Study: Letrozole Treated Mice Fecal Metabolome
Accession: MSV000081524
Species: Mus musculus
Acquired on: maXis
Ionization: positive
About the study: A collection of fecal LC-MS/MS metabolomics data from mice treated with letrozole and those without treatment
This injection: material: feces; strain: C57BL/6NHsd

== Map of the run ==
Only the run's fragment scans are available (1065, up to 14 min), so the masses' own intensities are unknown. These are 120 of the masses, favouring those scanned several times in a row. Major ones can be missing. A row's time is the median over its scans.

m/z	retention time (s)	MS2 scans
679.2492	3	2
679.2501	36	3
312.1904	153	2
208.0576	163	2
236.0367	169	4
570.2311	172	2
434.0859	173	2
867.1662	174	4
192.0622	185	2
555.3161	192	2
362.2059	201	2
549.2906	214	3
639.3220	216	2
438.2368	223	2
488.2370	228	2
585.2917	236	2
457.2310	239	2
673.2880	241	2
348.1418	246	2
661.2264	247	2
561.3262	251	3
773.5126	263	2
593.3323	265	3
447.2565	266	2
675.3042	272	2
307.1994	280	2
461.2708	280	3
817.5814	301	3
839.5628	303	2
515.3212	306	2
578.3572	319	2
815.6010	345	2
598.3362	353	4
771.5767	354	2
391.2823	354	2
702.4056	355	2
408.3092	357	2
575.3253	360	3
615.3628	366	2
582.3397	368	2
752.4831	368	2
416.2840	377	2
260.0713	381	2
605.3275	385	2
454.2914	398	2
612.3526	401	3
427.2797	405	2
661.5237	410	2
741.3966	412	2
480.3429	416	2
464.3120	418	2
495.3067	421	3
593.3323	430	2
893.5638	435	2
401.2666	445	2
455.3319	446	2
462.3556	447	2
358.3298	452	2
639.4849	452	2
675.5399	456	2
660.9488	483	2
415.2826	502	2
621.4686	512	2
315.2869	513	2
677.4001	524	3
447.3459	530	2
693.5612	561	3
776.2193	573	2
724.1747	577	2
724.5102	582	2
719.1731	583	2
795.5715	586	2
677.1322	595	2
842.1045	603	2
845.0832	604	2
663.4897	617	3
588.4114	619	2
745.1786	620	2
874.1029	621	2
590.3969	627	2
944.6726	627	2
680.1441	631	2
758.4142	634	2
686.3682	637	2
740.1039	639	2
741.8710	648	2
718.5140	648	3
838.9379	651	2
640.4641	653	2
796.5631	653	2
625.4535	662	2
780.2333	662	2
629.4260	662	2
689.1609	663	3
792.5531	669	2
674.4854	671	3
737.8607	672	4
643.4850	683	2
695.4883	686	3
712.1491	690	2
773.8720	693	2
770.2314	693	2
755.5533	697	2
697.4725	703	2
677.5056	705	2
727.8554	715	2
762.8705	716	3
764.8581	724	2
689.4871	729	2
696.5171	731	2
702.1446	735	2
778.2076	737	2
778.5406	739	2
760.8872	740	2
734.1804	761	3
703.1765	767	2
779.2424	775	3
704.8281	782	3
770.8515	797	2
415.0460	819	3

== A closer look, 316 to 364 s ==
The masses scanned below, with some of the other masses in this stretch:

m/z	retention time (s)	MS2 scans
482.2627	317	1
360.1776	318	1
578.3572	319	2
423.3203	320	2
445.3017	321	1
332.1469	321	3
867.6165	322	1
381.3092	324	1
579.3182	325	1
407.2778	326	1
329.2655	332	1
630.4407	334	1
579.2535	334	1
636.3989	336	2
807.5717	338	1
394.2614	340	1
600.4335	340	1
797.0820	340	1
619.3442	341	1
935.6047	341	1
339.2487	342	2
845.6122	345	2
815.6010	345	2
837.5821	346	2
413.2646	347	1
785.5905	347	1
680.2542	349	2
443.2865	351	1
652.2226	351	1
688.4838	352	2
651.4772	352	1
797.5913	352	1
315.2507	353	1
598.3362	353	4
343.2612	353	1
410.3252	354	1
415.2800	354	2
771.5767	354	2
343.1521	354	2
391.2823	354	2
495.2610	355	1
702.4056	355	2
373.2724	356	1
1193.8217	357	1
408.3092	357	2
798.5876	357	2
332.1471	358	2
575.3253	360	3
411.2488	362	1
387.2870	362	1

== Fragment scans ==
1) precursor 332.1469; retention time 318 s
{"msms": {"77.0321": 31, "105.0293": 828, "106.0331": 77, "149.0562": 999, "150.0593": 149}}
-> Tentative composition C18H22NO5+. This ion alone may not settle the call. Some main peaks are unassigned, so the spectrum may be mixed.

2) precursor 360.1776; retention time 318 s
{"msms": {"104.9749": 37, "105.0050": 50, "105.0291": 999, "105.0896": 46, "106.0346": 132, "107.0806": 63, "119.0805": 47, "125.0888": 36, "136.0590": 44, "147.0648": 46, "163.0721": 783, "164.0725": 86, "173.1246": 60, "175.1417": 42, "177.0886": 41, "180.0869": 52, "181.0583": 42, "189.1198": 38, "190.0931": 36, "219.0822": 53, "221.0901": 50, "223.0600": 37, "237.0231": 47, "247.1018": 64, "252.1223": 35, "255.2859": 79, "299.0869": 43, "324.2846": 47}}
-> Composition C20H26NO5+; not identified further. This scan alone may not settle the call. Some main peaks are unassigned, so the spectrum may be mixed.

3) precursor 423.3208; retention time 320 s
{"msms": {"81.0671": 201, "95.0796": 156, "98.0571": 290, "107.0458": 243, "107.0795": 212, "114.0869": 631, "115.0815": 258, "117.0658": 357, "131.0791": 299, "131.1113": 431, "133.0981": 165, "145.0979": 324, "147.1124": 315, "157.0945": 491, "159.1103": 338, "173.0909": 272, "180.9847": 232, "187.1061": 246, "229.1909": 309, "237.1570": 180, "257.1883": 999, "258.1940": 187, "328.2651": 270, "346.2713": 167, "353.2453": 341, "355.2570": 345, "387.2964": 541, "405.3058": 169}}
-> Tentative composition C24H43N2O4+.

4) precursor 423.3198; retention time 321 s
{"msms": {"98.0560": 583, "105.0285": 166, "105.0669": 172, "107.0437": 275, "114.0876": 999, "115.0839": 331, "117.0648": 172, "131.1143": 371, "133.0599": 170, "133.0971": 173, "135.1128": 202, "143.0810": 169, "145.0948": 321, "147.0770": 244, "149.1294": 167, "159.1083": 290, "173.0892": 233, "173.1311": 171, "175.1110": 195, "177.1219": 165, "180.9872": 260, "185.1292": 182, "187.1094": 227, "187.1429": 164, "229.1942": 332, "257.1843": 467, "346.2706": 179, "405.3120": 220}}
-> By mass alone: 173.1311 C13H17+, 145.0948 C6H13N2O2+.

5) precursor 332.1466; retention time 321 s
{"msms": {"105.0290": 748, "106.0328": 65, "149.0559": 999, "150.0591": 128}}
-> Tentative composition C18H22NO5+. This ion alone may not settle the call. Some main peaks are unassigned, so the spectrum may be mixed.

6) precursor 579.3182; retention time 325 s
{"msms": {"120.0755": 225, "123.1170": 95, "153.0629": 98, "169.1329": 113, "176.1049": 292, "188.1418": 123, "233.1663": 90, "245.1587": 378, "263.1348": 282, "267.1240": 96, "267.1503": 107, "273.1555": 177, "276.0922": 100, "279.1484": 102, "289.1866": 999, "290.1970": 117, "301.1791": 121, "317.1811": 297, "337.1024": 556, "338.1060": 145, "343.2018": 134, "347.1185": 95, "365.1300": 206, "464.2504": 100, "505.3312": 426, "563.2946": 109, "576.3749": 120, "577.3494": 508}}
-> Tentative composition C29H47N4O6S+. Estimated probability 0.58.
Structure candidates for C29H46N4O6S [M+H]+, most likely first:
- CC(=O)NC(CCc1ccccc1)C(=O)NC(CC(C)C)C(=O)NC(C)C(=O)NC(C=CS(C)(=O)=O)CC(C)C 34%
- something else 66%
Annotated peaks:
- 120.0755: C3H10N3O2+
- 176.1049: C11H14NO+
- 188.1418: C13H18N+
- 233.1663: C11H25N2OS+
- 245.1587: C10H21N4O3+
- 263.1348: C14H19N2O3+
- 273.1555: C16H21N2O2+
- 279.1484: C15H23N2OS+
- 289.1866: C17H25N2O2+
- 301.1791: C16H29O3S+
- 317.1811: C18H25N2O3+
- 343.2018: C17H31N2O3S+
- 347.1185: C17H19N2O6+
- 505.3312: C27H45N4O5+ (loss of C2H2OS)
- 563.2946: C29H45N3O6S+•

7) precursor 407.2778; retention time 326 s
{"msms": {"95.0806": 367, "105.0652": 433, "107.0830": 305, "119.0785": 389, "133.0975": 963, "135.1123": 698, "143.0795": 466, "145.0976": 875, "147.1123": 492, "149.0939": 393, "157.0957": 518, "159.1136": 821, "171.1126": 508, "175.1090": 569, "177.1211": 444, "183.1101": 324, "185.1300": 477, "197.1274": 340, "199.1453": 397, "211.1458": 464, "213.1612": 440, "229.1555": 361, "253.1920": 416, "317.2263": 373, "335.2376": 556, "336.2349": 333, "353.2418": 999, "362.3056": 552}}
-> Composition C24H39O5+; not identified further. Some main peaks are unassigned, so the spectrum may be mixed.

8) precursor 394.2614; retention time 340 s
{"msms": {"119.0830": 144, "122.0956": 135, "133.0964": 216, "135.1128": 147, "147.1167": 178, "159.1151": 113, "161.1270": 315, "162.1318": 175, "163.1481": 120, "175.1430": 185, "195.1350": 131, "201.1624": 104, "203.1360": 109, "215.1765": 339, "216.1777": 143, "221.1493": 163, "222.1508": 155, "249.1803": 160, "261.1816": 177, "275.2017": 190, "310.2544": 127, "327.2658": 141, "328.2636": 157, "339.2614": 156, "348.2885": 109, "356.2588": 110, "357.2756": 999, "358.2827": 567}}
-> Precursor loses HCl to 358.2827. By mass alone: 159.1151 C12H15+, 122.0956 C8H12N+.

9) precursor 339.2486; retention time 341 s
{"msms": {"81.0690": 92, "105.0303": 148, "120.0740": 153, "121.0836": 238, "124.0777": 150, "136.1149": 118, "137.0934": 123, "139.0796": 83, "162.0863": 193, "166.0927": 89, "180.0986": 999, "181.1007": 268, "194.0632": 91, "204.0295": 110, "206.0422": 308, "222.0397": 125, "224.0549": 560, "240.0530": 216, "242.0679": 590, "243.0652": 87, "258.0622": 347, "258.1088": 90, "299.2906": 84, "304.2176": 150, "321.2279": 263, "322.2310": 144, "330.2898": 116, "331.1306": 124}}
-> By mass alone: 121.0836 C5H13O3+, 81.0690 C6H9+.

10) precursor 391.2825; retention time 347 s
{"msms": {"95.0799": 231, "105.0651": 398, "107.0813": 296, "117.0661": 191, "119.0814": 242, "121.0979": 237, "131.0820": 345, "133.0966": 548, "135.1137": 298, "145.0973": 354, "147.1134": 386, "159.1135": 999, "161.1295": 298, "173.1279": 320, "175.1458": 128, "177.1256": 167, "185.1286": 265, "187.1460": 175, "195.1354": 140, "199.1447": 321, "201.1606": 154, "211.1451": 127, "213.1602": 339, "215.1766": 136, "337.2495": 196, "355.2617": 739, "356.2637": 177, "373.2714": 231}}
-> Composition C24H39O4+; not identified further. This scan alone may not settle the call. Some main peaks are unassigned, so the spectrum may be mixed.

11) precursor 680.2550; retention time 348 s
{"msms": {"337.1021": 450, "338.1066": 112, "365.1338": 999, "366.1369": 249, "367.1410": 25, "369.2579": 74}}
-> Ranked ion formulas (unconfirmed): C32H42NO15+ 0.24.

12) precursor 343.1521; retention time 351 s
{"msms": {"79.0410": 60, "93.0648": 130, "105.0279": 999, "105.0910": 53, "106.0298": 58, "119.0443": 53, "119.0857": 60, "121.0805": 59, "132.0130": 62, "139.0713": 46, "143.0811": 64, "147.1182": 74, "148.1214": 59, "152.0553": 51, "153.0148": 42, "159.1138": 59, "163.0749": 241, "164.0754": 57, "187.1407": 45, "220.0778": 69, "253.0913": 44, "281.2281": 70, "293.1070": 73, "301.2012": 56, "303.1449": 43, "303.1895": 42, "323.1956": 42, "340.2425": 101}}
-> Composition C20H23O5+; not identified further. Some main peaks are unassigned, so the spectrum may be mixed.

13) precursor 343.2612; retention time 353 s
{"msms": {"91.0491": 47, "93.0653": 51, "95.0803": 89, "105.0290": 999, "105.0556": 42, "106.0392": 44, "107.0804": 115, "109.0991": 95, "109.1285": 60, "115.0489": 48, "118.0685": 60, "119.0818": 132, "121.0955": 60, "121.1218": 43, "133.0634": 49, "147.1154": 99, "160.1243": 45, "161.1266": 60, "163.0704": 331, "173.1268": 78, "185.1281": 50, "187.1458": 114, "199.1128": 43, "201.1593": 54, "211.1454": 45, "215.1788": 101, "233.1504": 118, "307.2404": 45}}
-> By mass alone: 147.1154 C11H15+, 121.0955 C4H13N2O2+.

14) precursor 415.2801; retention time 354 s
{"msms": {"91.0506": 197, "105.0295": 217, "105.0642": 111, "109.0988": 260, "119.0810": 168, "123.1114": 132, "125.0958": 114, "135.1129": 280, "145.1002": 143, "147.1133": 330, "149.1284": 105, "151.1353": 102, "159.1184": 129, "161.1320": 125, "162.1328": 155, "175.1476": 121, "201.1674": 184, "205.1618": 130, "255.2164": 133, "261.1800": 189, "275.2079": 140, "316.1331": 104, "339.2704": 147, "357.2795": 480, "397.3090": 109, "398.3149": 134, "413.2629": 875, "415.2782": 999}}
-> Composition C24H40NaO4+; not identified further.

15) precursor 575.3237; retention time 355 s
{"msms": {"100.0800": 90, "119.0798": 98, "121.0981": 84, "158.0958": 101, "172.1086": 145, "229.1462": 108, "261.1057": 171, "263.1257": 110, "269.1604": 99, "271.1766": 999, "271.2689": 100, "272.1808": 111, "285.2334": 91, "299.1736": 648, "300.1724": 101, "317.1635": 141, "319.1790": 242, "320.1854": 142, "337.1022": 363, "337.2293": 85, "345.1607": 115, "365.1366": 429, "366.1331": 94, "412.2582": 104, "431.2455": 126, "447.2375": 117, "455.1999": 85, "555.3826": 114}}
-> By mass alone: 158.0958 C11H12N+, 119.0798 C4H11N2O2+.

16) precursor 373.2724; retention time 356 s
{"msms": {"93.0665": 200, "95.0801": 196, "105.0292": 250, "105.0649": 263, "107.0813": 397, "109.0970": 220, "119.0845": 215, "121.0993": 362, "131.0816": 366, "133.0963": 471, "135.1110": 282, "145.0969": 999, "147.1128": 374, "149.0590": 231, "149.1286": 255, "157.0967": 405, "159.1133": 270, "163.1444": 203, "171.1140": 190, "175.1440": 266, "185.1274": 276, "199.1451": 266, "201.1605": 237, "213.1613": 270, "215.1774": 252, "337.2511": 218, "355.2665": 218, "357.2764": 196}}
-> Composition C24H37O3+; not identified further. Some main peaks are unassigned, so the spectrum may be mixed.

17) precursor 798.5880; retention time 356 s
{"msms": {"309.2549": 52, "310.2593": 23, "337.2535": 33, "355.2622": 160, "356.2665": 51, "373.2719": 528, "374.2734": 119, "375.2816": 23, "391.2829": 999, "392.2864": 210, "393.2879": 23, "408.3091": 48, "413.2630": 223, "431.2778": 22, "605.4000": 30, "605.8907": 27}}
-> Tentative composition C48H80NO8+. This ion alone may not settle the call. Estimated probability 0.80.
Annotated peaks:
- 309.2549: C23H33+
- 391.2829: C27H37NO+•
- 408.3091: C24H42NO4+
- 413.2630: C26H37O4+

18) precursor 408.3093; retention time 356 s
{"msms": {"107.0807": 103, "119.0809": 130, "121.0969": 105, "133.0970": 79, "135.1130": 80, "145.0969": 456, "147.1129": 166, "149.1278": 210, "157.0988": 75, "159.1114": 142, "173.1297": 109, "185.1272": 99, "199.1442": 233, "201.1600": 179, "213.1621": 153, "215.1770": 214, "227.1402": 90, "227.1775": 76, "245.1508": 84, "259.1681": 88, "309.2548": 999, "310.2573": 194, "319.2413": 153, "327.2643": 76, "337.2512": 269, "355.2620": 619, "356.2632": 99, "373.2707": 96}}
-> Composition C24H42NO4+; not identified further. This scan alone may not settle the call.

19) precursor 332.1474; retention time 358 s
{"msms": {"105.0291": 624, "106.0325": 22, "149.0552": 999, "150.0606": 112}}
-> Tentative composition C18H22NO5+. This ion alone may not settle the call. Some main peaks are unassigned, so the spectrum may be mixed.

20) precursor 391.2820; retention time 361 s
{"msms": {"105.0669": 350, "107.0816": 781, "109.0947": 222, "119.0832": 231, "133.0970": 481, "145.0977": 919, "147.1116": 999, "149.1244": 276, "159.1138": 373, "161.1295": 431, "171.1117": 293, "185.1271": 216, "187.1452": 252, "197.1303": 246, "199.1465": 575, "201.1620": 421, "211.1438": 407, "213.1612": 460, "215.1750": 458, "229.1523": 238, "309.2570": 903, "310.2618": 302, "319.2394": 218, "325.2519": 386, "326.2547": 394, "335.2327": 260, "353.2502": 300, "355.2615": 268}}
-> Composition C24H39O4+; not identified further. This ion alone may not settle the call. Some main peaks are unassigned, so the spectrum may be mixed.

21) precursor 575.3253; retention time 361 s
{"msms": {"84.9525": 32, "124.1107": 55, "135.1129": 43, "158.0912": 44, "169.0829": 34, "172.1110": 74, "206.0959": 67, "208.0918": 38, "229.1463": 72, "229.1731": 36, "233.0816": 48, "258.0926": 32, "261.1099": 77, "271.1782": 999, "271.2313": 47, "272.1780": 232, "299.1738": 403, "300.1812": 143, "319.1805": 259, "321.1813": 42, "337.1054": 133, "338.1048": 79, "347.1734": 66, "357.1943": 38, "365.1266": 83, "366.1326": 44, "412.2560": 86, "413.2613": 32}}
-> By mass alone: 172.1110 C12H14N+, 124.1107 C8H14N+.

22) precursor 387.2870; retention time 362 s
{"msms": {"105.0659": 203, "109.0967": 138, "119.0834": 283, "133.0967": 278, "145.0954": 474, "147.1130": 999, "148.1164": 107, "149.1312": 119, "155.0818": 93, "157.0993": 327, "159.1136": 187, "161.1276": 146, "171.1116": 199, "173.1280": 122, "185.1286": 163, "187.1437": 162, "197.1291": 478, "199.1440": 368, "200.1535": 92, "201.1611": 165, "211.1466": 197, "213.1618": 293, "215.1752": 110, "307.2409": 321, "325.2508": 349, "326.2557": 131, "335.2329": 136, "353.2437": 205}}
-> By mass alone: 157.0993 C12H13+, 149.1312 C11H17+, 145.0954 C6H13N2O2+.

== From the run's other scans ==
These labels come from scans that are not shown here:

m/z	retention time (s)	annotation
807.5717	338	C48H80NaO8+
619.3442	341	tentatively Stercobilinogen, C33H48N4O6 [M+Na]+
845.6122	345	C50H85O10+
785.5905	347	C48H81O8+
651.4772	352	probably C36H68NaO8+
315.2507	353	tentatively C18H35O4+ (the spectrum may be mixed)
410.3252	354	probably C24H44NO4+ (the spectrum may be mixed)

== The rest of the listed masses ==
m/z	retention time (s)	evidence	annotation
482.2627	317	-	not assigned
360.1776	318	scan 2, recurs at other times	probably C20H26NO5+ (the spectrum may be mixed) (perhaps background, or a peak's tail)
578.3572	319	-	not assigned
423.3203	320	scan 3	tentatively C24H43N2O4+
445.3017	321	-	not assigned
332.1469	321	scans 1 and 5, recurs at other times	tentatively C18H22NO5+ (the spectrum may be mixed) (perhaps background, or a peak's tail)
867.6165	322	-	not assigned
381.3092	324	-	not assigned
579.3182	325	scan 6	tentatively C29H47N4O6S+
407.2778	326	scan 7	probably C24H39O5+ (the spectrum may be mixed)
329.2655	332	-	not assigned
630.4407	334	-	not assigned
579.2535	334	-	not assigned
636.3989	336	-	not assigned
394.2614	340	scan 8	not assigned
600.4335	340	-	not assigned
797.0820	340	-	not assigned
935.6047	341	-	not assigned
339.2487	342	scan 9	not assigned
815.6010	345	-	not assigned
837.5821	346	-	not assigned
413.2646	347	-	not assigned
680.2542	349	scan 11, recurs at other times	not assigned (perhaps background, or a peak's tail)
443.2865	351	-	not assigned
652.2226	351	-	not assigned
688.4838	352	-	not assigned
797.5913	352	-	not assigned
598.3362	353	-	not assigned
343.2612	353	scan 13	not assigned
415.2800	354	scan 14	probably C24H40NaO4+
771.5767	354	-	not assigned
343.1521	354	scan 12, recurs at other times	probably C20H23O5+ (the spectrum may be mixed) (perhaps background, or a peak's tail)
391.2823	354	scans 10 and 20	probably C24H39O4+ (the spectrum may be mixed)
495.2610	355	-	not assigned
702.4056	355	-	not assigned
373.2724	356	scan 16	probably C24H37O3+ (the spectrum may be mixed)
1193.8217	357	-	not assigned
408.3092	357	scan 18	probably C24H42NO4+
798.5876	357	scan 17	tentatively C48H80NO8+
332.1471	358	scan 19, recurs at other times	tentatively C18H22NO5+ (the spectrum may be mixed) (perhaps background, or a peak's tail)
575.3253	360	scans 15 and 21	not assigned
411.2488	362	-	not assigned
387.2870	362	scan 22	not assigned